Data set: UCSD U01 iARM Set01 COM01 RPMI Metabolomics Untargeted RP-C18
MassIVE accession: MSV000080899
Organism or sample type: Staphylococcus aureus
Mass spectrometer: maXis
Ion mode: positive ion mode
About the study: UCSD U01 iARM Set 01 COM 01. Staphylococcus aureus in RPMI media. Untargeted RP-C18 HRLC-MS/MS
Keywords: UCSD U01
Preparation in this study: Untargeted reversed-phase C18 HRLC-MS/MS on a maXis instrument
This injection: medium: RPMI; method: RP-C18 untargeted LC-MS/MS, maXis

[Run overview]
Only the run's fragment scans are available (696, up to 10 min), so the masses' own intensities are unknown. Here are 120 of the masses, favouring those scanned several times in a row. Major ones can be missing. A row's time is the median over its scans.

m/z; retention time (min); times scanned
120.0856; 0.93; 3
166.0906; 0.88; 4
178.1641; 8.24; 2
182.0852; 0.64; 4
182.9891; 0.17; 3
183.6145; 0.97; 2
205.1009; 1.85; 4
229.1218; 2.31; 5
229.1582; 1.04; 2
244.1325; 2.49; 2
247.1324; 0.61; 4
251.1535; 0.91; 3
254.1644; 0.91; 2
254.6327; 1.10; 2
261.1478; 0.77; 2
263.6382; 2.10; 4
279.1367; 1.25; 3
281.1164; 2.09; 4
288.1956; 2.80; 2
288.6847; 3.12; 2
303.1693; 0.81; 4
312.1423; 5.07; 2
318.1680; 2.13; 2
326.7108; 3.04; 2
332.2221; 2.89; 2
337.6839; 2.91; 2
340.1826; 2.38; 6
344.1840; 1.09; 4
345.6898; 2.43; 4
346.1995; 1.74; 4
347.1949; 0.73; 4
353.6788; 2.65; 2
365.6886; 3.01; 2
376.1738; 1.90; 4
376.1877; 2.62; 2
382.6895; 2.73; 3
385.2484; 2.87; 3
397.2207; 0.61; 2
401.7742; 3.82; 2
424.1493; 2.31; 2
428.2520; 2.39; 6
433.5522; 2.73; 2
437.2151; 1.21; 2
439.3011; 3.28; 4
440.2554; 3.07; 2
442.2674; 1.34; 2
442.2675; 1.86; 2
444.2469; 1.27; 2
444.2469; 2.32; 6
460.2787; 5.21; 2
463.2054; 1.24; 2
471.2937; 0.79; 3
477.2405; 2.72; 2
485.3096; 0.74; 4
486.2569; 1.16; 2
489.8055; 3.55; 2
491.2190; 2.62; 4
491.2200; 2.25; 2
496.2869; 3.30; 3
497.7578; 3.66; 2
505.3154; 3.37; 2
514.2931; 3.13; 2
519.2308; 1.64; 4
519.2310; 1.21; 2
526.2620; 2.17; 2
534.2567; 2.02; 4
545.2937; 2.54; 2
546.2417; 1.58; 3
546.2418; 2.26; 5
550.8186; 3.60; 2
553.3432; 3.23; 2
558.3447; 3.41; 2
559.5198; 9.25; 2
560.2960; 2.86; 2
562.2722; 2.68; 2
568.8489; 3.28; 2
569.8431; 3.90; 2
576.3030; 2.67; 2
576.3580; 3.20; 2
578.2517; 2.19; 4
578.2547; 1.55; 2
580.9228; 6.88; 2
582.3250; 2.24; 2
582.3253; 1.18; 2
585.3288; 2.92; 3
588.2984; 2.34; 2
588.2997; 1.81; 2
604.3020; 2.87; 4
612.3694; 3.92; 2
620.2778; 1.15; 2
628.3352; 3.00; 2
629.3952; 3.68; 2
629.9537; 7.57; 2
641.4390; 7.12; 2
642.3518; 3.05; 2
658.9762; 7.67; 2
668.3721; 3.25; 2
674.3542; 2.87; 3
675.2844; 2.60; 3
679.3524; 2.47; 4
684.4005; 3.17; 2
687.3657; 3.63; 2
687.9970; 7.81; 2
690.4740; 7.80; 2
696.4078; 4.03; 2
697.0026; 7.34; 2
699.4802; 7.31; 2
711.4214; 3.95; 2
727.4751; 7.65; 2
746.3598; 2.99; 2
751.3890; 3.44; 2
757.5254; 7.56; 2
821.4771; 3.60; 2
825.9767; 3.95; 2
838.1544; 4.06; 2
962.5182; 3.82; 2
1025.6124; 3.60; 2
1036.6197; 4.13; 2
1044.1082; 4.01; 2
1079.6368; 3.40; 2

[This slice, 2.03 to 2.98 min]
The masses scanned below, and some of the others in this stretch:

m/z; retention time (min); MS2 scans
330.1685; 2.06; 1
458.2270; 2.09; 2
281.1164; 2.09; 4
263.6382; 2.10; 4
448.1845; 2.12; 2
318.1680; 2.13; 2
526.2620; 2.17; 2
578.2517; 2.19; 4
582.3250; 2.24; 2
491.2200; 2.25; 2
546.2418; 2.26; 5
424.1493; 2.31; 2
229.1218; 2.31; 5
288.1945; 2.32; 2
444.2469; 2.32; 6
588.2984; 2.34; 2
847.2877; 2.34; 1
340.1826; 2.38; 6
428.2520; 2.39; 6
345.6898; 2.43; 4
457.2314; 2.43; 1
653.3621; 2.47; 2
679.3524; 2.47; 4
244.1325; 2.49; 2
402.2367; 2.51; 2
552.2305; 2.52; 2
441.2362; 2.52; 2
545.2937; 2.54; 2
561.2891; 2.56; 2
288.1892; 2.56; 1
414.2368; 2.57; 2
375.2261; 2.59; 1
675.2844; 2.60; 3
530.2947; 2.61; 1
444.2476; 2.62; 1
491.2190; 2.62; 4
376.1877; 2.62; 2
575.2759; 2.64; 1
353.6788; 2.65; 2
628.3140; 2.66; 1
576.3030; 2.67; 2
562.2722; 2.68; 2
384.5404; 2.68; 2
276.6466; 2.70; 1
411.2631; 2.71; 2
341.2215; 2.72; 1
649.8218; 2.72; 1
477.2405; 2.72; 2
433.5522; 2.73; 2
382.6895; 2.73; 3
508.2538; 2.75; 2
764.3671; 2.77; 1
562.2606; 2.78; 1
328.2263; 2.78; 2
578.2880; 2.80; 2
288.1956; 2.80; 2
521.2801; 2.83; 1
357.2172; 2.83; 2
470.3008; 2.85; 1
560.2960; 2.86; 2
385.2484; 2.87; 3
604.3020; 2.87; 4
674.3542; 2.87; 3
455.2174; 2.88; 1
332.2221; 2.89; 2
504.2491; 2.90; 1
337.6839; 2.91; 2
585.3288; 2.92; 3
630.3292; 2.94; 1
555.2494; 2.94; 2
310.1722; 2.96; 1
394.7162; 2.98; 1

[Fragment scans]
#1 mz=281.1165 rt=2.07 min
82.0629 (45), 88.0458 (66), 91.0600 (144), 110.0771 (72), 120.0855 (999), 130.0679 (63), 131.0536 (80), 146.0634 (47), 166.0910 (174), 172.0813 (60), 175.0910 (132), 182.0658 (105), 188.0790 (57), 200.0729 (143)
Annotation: Likely Asp-Phe, NC(CC(=O)O)C(=O)NC(Cc1ccccc1)C(=O)O or a close isomer (C13H16N2O5, [M+H]+).

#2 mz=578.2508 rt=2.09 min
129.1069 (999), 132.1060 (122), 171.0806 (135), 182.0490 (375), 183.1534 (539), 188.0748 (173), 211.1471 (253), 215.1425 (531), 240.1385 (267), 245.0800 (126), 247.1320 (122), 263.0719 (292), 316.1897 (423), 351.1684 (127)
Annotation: C23H40N5O10S+; most likely C23H39N5O10S as [M+H]+. No structure assigned. Class: Polypeptides.
Fragment ions: 171.0806 C12H11O+ | 188.0748 C8H14NO2S+ | 211.1471 C16H19+ | 215.1425 C15H19O+ | 247.1320 C15H19O3+

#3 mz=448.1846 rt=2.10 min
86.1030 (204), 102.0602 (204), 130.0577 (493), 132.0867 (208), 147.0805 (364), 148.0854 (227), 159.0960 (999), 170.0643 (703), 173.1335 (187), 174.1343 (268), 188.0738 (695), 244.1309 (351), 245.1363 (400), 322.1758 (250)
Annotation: Best ion formula, uncertain: C20H26N5O7+.
Fragment ions: 147.0805 C10H11O+ | 148.0854 C8H10N3+ | 173.1335 C13H17+ | 174.1343 C6H16N5O+

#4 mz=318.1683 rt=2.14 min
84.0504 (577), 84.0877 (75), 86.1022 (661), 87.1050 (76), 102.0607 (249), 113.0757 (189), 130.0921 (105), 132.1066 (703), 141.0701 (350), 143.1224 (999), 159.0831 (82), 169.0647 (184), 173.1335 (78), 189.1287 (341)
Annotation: Best ion formula, uncertain: C13H24N3O6+. The call may need more than this one scan. Much of the strong signal is not assigned to this ion.

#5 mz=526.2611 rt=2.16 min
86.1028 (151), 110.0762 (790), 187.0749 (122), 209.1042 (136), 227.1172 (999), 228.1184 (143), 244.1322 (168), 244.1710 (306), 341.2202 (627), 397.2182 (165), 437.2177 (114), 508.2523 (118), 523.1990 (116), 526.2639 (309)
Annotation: [M+H]+ of C22H35N7O8; a weak lead is CC(C)CC(NC(=O)CNC(=O)C(N)CCC(=O)O)C(=O)NC(Cc1cnc[nH]1)C(=O)NC(C)C(=O)O or something close to it. Class: Polypeptides.
Fragment ions: 227.1172 C14H15N2O+ | 244.1710 C16H22NO+ | 397.2182 C17H29N6O5+ (C5H7NO3 lost) | 508.2523 C22H34N7O7+ (H2O lost) | 526.2639 C22H36N7O8+ (precursor)
Ranked candidates for C22H35N7O8 [M+H]+: CC(C)CC(NC(=O)CNC(=O)C(N)CCC(=O)O)C(=O)NC(Cc1cnc[nH]1)C(=O)NC(C)C(=O)O (24%) | CCC(C)C(NC(=O)CNC(=O)C(N)CCC(=O)O)C(=O)NC(Cc1cnc[nH]1)C(=O)NC(C)C(=O)O (in silico) (3%) | something else (73%)

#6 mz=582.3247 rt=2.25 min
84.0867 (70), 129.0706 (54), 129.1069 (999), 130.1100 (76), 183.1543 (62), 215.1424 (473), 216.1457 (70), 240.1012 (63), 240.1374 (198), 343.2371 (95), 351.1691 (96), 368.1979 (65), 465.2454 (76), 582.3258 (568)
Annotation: C26H44N7O8+; most likely C26H43N7O8 as [M+H]+. No structure assigned.

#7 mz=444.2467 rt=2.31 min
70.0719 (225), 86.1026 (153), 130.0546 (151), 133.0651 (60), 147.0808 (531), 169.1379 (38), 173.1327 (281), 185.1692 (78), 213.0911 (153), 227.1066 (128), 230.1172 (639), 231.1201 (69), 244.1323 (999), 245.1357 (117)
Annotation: C19H34N5O7+; most likely C19H33N5O7 as [M+H]+. No structure assigned. A better scan would help confirm this.
Fragment ions: 133.0651 C9H9O+ | 147.0808 C10H11O+ | 173.1327 C13H17+ | 213.0911 C14H13O2+ | 227.1066 C15H15O2+ | 230.1172 C14H16NO2+ | 244.1323 C15H18NO2+
Ranked candidates for C19H33N5O7 [M+H]+: CCC(C)C(NC(=O)C(N)CO)C(=O)N1CCCC1C(=O)NC(CCC(N)=O)C(=O)O (in silico) (11%) | CC(C)CC(NC(=O)C(N)CO)C(=O)N1CCCC1C(=O)NC(CCC(N)=O)C(=O)O (in silico) (6%) | something else (83%)

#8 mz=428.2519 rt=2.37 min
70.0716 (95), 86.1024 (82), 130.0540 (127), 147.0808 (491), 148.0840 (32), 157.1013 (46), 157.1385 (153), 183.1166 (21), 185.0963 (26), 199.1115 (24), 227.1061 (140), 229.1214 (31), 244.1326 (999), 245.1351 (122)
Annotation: Best ion formula, uncertain: C19H34N5O6+.
Fragment ions: 147.0808 C10H11O+ | 157.1013 C12H13+ | 227.1061 C15H15O2+
Ranked candidates for C19H33N5O6 [M+H]+: CCC(C)C(NC(=O)C(C)N)C(=O)N1CCCC1C(=O)NC(CCC(N)=O)C(=O)O (in silico) (9%) | CC(C)CC(NC(=O)C(C)N)C(=O)N1CCCC1C(=O)NC(CCC(N)=O)C(=O)O (in silico) (4%) | something else (87%)

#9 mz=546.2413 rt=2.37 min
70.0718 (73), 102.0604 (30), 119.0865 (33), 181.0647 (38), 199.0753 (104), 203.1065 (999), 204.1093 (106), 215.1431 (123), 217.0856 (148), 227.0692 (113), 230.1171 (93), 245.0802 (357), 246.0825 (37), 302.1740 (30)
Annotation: Composition C22H36N5O11+; not identified further.
Fragment ions: 199.0753 C13H11O2+ | 203.1065 C13H15O2+ | 215.1431 C15H19O+ | 217.0856 C13H13O3+ | 230.1171 C14H16NO2+

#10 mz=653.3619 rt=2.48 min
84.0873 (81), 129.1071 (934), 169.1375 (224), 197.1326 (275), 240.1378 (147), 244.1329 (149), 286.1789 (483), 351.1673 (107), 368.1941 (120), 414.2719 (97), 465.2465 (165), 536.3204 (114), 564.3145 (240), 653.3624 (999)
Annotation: C29H49N8O9+; most likely C29H48N8O9 as [M+H]+. No structure assigned. Class: Polypeptides.
Fragment ions: 197.1326 C15H17+ | 240.1378 C16H18NO+ | 536.3204 C25H42N7O6+ (C4H7NO3 lost) | 564.3145 C26H42N7O7+ (C3H7NO2 lost) | 653.3624 C29H49N8O9+ (precursor)
Ranked candidates for C29H48N8O9 [M+H]+: CC(NC(=O)C(NC(=O)C1CCCN1C(=O)C(CCCCN)NC(=O)C(CCC(N)=O)NC(=O)C1CCC(=O)N1)C(C)C)C(=O)O (in silico) (14%) | something else (86%)

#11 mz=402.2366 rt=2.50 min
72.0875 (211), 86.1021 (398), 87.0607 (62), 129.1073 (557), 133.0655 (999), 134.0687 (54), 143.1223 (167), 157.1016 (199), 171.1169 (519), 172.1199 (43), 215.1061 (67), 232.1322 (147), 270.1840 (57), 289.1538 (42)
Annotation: Best ion formula, uncertain: C17H32N5O6+. The call may need more than this one scan.
Fragment ions: 133.0655 C9H9O+ | 157.1016 C12H13+ | 171.1169 C13H15+ | 215.1061 C14H15O2+ | 232.1322 C14H18NO2+

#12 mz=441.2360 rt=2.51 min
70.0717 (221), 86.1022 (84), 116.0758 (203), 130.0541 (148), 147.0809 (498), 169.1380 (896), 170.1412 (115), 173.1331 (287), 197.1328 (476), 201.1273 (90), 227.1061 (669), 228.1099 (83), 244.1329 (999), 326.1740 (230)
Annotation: Best ion formula, uncertain: C20H33N4O7+. The call may need more than this one scan.
Fragment ions: 147.0809 C10H11O+ | 173.1331 C13H17+ | 197.1328 C15H17+ | 201.1273 C14H17O+ | 227.1061 C15H15O2+ | 244.1329 C15H18NO2+ (C5H15N3O5 lost)

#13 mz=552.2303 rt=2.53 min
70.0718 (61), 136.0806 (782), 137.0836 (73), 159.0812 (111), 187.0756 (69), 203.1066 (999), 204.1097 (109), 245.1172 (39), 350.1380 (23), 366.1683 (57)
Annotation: [M+H]+ of C24H33N5O10; a weak lead is CC(NC(=O)C(N)CC(=O)O)C(=O)NC(Cc1ccc(O)cc1)C(=O)N1CCCC1C(=O)NC(CO)C(=O)O or something close to it. Class: Polypeptides.
Fragment ions: 159.0812 C11H11O+ | 187.0756 C12H11O2+ | 203.1066 C13H15O2+

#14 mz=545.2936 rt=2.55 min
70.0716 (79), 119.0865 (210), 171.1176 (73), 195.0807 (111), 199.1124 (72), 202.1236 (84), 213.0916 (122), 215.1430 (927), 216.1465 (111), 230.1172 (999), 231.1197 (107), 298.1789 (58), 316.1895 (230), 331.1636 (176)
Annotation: C23H41N6O9+; most likely C23H40N6O9 as [M+H]+. No structure assigned. Class: Carboxylic acids and derivatives.
Fragment ions: 119.0865 C9H11+ | 171.1176 C13H15+ | 195.0807 C14H11O+ | 199.1124 C14H15O+ | 202.1236 C13H16NO+ | 213.0916 C14H13O2+ | 215.1430 C15H19O+ | 230.1172 C14H16NO2+ | 331.1636 C13H23N4O6+
Ranked candidates for C23H40N6O9 [M+H]+: CC(C)C(NC(=O)C1CCCN1C(=O)C(NC(=O)C(CCC(N)=O)NC(=O)C(N)C(C)O)C(C)O)C(=O)O (in silico) (22%) | something else (78%)

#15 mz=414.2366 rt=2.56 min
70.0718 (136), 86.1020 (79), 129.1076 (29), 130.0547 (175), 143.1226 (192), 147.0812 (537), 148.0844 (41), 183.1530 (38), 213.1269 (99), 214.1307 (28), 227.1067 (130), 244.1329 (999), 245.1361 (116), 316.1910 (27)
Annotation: C18H32N5O6+; most likely C18H31N5O6 as [M+H]+. No structure assigned. Class: Polypeptides.
Fragment ions: 147.0812 C10H11O+ | 213.1269 C15H17O+ | 227.1067 C15H15O2+ | 244.1329 C15H18NO2+
Ranked candidates for C18H31N5O6 [M+H]+: CCC(C)C(NC(=O)CN)C(=O)N1CCCC1C(=O)NC(CCC(N)=O)C(=O)O (in silico) (11%) | CC(C)CC(NC(=O)CN)C(=O)N1CCCC1C(=O)NC(CCC(N)=O)C(=O)O (in silico) (5%) | something else (84%)

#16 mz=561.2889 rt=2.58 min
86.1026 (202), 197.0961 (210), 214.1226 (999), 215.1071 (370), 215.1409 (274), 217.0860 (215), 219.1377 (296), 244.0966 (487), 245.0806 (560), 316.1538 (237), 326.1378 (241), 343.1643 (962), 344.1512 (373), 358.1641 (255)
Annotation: C23H41N6O10+; most likely C23H40N6O10 as [M+H]+. No structure assigned. A better scan would help confirm this.
Fragment ions: 197.0961 C14H13O+ | 214.1226 C14H16NO+ | 215.1071 C14H15O2+ | 215.1409 C10H19N2O3+ | 217.0860 C13H13O3+ | 244.0966 C14H14NO3+ | 316.1538 C13H22N3O6+ | 326.1378 C14H20N3O6+ | 343.1643 C14H23N4O6+

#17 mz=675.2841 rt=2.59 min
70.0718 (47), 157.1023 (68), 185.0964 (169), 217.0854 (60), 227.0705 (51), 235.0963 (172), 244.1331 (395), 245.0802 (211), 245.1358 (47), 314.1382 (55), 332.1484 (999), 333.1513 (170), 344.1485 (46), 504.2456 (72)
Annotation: C27H43N6O14+; most likely C27H42N6O14 as [M+H]+. No structure assigned. Class: Polypeptides. A better scan would help confirm this.
Fragment ions: 157.1023 C12H13+ | 185.0964 C13H13O+ | 227.0705 C14H11O3+ | 244.1331 C15H18NO2+

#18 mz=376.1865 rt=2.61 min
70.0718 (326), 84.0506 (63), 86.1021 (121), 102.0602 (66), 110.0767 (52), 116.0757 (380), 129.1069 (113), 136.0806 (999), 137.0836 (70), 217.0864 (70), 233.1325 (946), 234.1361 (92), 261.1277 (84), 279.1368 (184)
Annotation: Composition C19H26N3O5+; not identified further. Much of the strong signal is not assigned to this ion.

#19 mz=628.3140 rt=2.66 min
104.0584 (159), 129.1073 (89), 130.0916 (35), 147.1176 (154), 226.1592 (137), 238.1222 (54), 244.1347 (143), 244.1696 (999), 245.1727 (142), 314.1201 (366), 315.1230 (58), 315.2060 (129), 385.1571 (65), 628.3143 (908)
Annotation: C27H46N7O8S+; most likely C27H45N7O8S as [M+H]+. No structure assigned. A better scan would help confirm this.
Fragment ions: 147.1176 C11H15+ | 226.1592 C16H20N+ | 244.1696 C16H22NO+ | 628.3143 C27H46N7O8S+ (precursor)
Ranked candidates for C27H45N7O8S [M+H]+: CSCCC(NC(=O)C(C)NC(=O)C1CCC(=O)N1)C(=O)NC(C)C(=O)N1CCCC1C(=O)NC(CCCCN)C(=O)O (in silico) (15%) | something else (85%)

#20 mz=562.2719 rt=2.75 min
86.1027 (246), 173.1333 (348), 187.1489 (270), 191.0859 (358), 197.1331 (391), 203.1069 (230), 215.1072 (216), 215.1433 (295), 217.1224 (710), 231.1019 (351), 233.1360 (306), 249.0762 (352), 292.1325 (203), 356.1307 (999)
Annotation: C23H40N5O11+; most likely C23H39N5O11 as [M+H]+. No structure assigned. A better scan would help confirm this.
Fragment ions: 173.1333 C13H17+ | 187.1489 C14H19+ | 191.0859 C15H11+ | 197.1331 C15H17+ | 203.1069 C13H15O2+ | 215.1072 C14H15O2+ | 215.1433 C15H19O+ | 217.1224 C14H17O2+ | 231.1019 C14H15O3+

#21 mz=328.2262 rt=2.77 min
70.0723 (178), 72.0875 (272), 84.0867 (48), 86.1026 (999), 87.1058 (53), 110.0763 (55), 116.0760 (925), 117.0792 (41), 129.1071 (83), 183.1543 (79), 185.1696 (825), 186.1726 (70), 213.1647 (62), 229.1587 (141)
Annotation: Best ion formula, uncertain: C16H30N3O4+. Much of the strong signal is not assigned to this ion.

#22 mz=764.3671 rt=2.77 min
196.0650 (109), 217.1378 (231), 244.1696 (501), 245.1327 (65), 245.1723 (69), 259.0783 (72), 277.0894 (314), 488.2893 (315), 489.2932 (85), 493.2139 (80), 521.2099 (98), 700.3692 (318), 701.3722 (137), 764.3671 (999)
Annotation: C35H54N7O10S+; most likely C35H53N7O10S as [M+H]+. No structure assigned.
Fragment ions: 217.1378 C10H21N2OS+ | 244.1696 C16H22NO+ | 764.3671 C35H54N7O10S+ (precursor)

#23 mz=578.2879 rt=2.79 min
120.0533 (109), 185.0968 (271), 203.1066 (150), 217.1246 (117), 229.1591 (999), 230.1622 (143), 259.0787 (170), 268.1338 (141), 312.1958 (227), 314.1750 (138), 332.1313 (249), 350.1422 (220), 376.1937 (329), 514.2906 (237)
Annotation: C24H44N5O9S+; most likely C24H43N5O9S as [M+H]+. No structure assigned.
Fragment ions: 185.0968 C13H13O+ | 203.1066 C13H15O2+ | 229.1591 C16H21O+

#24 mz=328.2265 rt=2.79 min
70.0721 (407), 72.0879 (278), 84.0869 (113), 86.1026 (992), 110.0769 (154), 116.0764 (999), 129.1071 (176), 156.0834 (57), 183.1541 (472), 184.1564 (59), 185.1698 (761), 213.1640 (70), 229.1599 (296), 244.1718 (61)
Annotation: Best ion formula, uncertain: C16H30N3O4+. Much of the strong signal is not assigned to this ion.

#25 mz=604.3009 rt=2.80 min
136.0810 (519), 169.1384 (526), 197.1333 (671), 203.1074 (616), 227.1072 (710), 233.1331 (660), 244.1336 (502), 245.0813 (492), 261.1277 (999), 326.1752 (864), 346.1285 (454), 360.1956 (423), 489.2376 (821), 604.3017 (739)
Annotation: [M+H]+ of C29H41N5O9; a weak lead is beta-casochemotide-1, CC(C)C(NC(=O)C1CCCN1C(=O)C(N)Cc1ccc(O)cc1)C(=O)NC(CCC(=O)O)C(=O)N1CCCC1C(=O)O or something close to it. Class: Polypeptides. A better scan would help confirm this.
Fragment ions: 197.1333 C15H17+ | 203.1074 C13H15O2+ | 227.1072 C15H15O2+ | 233.1331 C18H17+ | 244.1336 C15H18NO2+ | 261.1277 C19H17O+ | 326.1752 C20H24NO3+ | 489.2376 C24H33N4O7+ (C5H9NO2 lost) | 604.3017 C29H42N5O9+ (precursor)

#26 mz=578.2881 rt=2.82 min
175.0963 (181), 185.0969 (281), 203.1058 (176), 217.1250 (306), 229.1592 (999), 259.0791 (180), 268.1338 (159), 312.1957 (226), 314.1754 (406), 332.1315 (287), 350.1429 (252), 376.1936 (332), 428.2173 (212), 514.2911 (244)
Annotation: C24H44N5O9S+; most likely C24H43N5O9S as [M+H]+. No structure assigned. A better scan would help confirm this.
Fragment ions: 185.0969 C13H13O+ | 203.1058 C13H15O2+ | 217.1250 C11H21O2S+ | 229.1592 C16H21O+ | 332.1315 C14H22NO8+ | 350.1429 C14H24NO9+

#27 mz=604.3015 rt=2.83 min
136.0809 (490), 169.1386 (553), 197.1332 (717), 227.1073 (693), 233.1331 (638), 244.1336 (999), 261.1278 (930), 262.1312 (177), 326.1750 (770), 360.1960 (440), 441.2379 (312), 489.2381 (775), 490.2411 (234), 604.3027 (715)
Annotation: Likely beta-casochemotide-1, CC(C)C(NC(=O)C1CCCN1C(=O)C(N)Cc1ccc(O)cc1)C(=O)NC(CCC(=O)O)C(=O)N1CCCC1C(=O)O or a close isomer (C29H41N5O9, [M+H]+). Class: Polypeptides.
Fragment ions: 197.1332 C15H17+ | 227.1073 C15H15O2+ | 233.1331 C18H17+ | 244.1336 C15H18NO2+ | 261.1278 C19H17O+ | 326.1750 C20H24NO3+ | 604.3027 C29H42N5O9+ (precursor)

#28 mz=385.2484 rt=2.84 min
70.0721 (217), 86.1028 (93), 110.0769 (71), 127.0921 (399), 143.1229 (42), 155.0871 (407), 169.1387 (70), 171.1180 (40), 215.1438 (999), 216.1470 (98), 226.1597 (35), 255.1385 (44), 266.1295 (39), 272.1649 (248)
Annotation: C18H33N4O5+; most likely C18H32N4O5 as [M+H]+. No structure assigned. Class: Polypeptides.
Fragment ions: 155.0871 C12H11+ | 215.1438 C15H19O+ | 272.1649 C17H22NO2+
Ranked candidates for C18H32N4O5 [M+H]+: CC(C)CC(N)C(=O)NCC(=O)N1CCCC1C(=O)NC(C(=O)O)C(C)C (in silico) (9%) | CCC(C)C(N)C(=O)NCC(=O)N1CCCC1C(=O)NC(C(=O)O)C(C)C (in silico) (7%) | something else (84%)

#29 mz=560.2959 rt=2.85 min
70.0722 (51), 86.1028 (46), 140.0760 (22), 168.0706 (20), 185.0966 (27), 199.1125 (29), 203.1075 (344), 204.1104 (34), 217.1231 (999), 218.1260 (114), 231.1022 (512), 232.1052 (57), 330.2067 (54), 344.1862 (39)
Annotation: C24H42N5O10+; most likely C24H41N5O10 as [M+H]+. No structure assigned. Class: Polypeptides.
Fragment ions: 203.1075 C13H15O2+ | 217.1231 C14H17O2+ | 231.1022 C14H15O3+ | 330.2067 C20H28NO3+
Ranked candidates for C24H41N5O10 [M+H]+: CCC(C)C(NC(=O)C(CCC(=O)O)NC(=O)C(N)C(C)O)C(=O)N1CCCC1C(=O)NC(C(=O)O)C(C)O (in silico) (10%) | CC(C)CC(NC(=O)C(CCC(=O)O)NC(=O)C(N)C(C)O)C(=O)N1CCCC1C(=O)NC(C(=O)O)C(C)O (in silico) (4%) | something else (86%)

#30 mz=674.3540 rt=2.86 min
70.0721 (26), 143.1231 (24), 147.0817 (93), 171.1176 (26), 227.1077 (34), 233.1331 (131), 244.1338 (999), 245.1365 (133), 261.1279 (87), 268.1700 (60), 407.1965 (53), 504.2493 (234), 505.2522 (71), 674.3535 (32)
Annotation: [M+H]+ of C32H47N7O9; a weak lead is CC(N)C(=O)NC(C(=O)N1CCCC1C(=O)NC(Cc1ccc(O)cc1)C(=O)N1CCCC1C(=O)NC(CCC(N)=O)C(=O)O)C(C)C or something close to it.
Fragment ions: 147.0817 C10H11O+ | 233.1331 C18H17+ | 244.1338 C15H18NO2+ | 261.1279 C19H17O+ | 268.1700 C18H22NO+ | 674.3535 C32H48N7O9+ (precursor)

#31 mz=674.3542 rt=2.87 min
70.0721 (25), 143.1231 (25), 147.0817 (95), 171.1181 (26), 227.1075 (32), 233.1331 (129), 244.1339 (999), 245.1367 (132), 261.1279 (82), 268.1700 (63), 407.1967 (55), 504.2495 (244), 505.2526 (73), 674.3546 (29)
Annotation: [M+H]+ of C32H47N7O9; a weak lead is CC(N)C(=O)NC(C(=O)N1CCCC1C(=O)NC(Cc1ccc(O)cc1)C(=O)N1CCCC1C(=O)NC(CCC(N)=O)C(=O)O)C(C)C or something close to it.
Fragment ions: 147.0817 C10H11O+ | 233.1331 C18H17+ | 244.1339 C15H18NO2+ | 261.1279 C19H17O+ | 268.1700 C18H22NO+ | 674.3546 C32H48N7O9+ (precursor)

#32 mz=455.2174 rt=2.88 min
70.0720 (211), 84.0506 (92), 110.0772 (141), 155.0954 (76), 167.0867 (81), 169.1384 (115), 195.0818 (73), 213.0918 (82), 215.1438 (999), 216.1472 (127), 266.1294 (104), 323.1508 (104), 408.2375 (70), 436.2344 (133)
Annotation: Best ion formula, uncertain: C20H31N4O8+. The call may need more than this one scan.
Fragment ions: 167.0867 C13H11+ | 195.0818 C14H11O+ | 213.0918 C14H13O2+ | 215.1438 C15H19O+

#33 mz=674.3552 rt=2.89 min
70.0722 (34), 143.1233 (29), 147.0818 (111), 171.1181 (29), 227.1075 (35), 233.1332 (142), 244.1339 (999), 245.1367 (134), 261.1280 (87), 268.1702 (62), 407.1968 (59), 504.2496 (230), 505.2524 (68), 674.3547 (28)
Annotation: [M+H]+ of C32H47N7O9; a weak lead is CC(N)C(=O)NC(C(=O)N1CCCC1C(=O)NC(Cc1ccc(O)cc1)C(=O)N1CCCC1C(=O)NC(CCC(N)=O)C(=O)O)C(C)C or something close to it.
Fragment ions: 147.0818 C10H11O+ | 233.1332 C18H17+ | 244.1339 C15H18NO2+ | 261.1280 C19H17O+ | 268.1702 C18H22NO+ | 674.3547 C32H48N7O9+ (precursor)

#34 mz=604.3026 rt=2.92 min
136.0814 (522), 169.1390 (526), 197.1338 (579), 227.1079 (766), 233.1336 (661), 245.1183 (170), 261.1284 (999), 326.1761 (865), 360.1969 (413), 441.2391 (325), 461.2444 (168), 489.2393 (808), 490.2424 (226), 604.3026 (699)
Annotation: [M+H]+ of C29H41N5O9; a weak lead is beta-casochemotide-1, CC(C)C(NC(=O)C1CCCN1C(=O)C(N)Cc1ccc(O)cc1)C(=O)NC(CCC(=O)O)C(=O)N1CCCC1C(=O)O or something close to it. Class: Polypeptides. A better scan would help confirm this.
Fragment ions: 197.1338 C15H17+ | 227.1079 C15H15O2+ | 233.1336 C18H17+ | 245.1183 C15H17O3+ | 261.1284 C19H17O+ | 326.1761 C20H24NO3+ | 604.3026 C29H42N5O9+ (precursor)

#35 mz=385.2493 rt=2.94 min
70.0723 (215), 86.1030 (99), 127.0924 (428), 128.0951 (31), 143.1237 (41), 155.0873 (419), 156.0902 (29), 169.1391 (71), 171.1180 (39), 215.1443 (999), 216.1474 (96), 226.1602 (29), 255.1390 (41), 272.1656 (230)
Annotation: C18H33N4O5+; most likely C18H32N4O5 as [M+H]+. No structure assigned. Class: Polypeptides. A better scan would help confirm this.
Fragment ions: 155.0873 C12H11+ | 215.1443 C15H19O+ | 272.1656 C17H22NO2+
Ranked candidates for C18H32N4O5 [M+H]+: CC(C)CC(N)C(=O)NCC(=O)N1CCCC1C(=O)NC(C(=O)O)C(C)C (in silico) (8%) | CCC(C)C(N)C(=O)NCC(=O)N1CCCC1C(=O)NC(C(=O)O)C(C)C (in silico) (6%) | something else (86%)

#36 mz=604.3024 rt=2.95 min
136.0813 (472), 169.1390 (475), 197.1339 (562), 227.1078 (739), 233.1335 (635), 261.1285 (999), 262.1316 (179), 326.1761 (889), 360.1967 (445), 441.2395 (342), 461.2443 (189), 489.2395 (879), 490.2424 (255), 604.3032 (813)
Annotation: Likely beta-casochemotide-1, CC(C)C(NC(=O)C1CCCN1C(=O)C(N)Cc1ccc(O)cc1)C(=O)NC(CCC(=O)O)C(=O)N1CCCC1C(=O)O or a close isomer (C29H41N5O9, [M+H]+). Class: Polypeptides.
Fragment ions: 197.1339 C15H17+ | 227.1078 C15H15O2+ | 233.1335 C18H17+ | 261.1285 C19H17O+ | 326.1761 C20H24NO3+ | 604.3032 C29H42N5O9+ (precursor)

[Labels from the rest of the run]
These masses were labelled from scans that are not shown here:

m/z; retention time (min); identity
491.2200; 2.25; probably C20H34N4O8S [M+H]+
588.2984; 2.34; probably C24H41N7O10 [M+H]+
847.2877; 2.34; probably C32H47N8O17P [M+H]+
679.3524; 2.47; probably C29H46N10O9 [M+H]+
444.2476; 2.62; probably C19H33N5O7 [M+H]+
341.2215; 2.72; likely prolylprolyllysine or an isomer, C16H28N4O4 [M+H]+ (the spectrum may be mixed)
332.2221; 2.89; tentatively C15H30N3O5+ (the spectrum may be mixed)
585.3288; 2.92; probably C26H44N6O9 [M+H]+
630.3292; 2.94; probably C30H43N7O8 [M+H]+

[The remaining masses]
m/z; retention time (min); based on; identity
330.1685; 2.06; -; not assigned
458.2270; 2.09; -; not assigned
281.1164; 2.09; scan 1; likely Asp-Phe or an isomer, C13H16N2O5 [M+H]+
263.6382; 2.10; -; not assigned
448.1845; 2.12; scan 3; tentatively C20H26N5O7+
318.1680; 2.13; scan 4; tentatively C13H24N3O6+ (the spectrum may be mixed)
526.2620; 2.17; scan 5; tentatively CC(C)CC(NC(=O)CNC(=O)C(N)CCC(=O)O)C(=O)NC(Cc1cnc[nH]1)C(=O)NC(C)C(=O)O or an isomer, C22H35N7O8 [M+H]+
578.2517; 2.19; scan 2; probably C23H39N5O10S [M+H]+
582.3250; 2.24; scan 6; probably C26H43N7O8 [M+H]+
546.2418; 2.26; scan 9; C22H36N5O11+
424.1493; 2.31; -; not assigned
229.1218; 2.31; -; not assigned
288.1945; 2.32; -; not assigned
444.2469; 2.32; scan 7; probably C19H33N5O7 [M+H]+
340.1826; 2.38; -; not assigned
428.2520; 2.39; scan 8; tentatively C19H34N5O6+
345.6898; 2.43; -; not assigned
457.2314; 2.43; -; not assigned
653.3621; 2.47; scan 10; probably C29H48N8O9 [M+H]+
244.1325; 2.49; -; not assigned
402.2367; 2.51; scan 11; tentatively C17H32N5O6+
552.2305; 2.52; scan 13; tentatively CC(NC(=O)C(N)CC(=O)O)C(=O)NC(Cc1ccc(O)cc1)C(=O)N1CCCC1C(=O)NC(CO)C(=O)O or an isomer, C24H33N5O10 [M+H]+
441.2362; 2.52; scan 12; tentatively C20H33N4O7+
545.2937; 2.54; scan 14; probably C23H40N6O9 [M+H]+
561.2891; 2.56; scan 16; probably C23H40N6O10 [M+H]+
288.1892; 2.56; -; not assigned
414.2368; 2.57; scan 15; probably C18H31N5O6 [M+H]+
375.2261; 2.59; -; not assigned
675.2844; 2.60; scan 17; probably C27H42N6O14 [M+H]+
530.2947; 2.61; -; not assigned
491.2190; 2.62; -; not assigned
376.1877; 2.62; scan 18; probably C19H26N3O5+ (the spectrum may be mixed)
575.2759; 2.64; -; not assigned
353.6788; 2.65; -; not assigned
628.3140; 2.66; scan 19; probably C27H45N7O8S [M+H]+
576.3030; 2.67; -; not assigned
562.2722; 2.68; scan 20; probably C23H39N5O11 [M+H]+
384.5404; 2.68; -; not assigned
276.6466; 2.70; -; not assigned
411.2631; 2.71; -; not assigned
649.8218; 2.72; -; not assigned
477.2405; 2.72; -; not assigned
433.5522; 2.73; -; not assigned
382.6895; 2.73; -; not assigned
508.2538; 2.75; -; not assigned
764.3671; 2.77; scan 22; probably C35H53N7O10S [M+H]+
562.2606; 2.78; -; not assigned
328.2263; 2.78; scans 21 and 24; tentatively C16H30N3O4+ (the spectrum may be mixed)
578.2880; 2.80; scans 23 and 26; probably C24H43N5O9S [M+H]+
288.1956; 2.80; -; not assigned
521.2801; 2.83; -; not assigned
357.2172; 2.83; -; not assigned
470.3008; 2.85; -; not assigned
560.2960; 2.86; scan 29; probably C24H41N5O10 [M+H]+
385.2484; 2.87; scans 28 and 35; probably C18H32N4O5 [M+H]+
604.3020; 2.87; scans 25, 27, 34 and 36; likely beta-casochemotide-1 or an isomer, C29H41N5O9 [M+H]+
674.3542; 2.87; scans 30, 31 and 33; tentatively CC(N)C(=O)NC(C(=O)N1CCCC1C(=O)NC(Cc1ccc(O)cc1)C(=O)N1CCCC1C(=O)NC(CCC(N)=O)C(=O)O)C(C)C or an isomer, C32H47N7O9 [M+H]+
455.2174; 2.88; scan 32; tentatively C20H31N4O8+
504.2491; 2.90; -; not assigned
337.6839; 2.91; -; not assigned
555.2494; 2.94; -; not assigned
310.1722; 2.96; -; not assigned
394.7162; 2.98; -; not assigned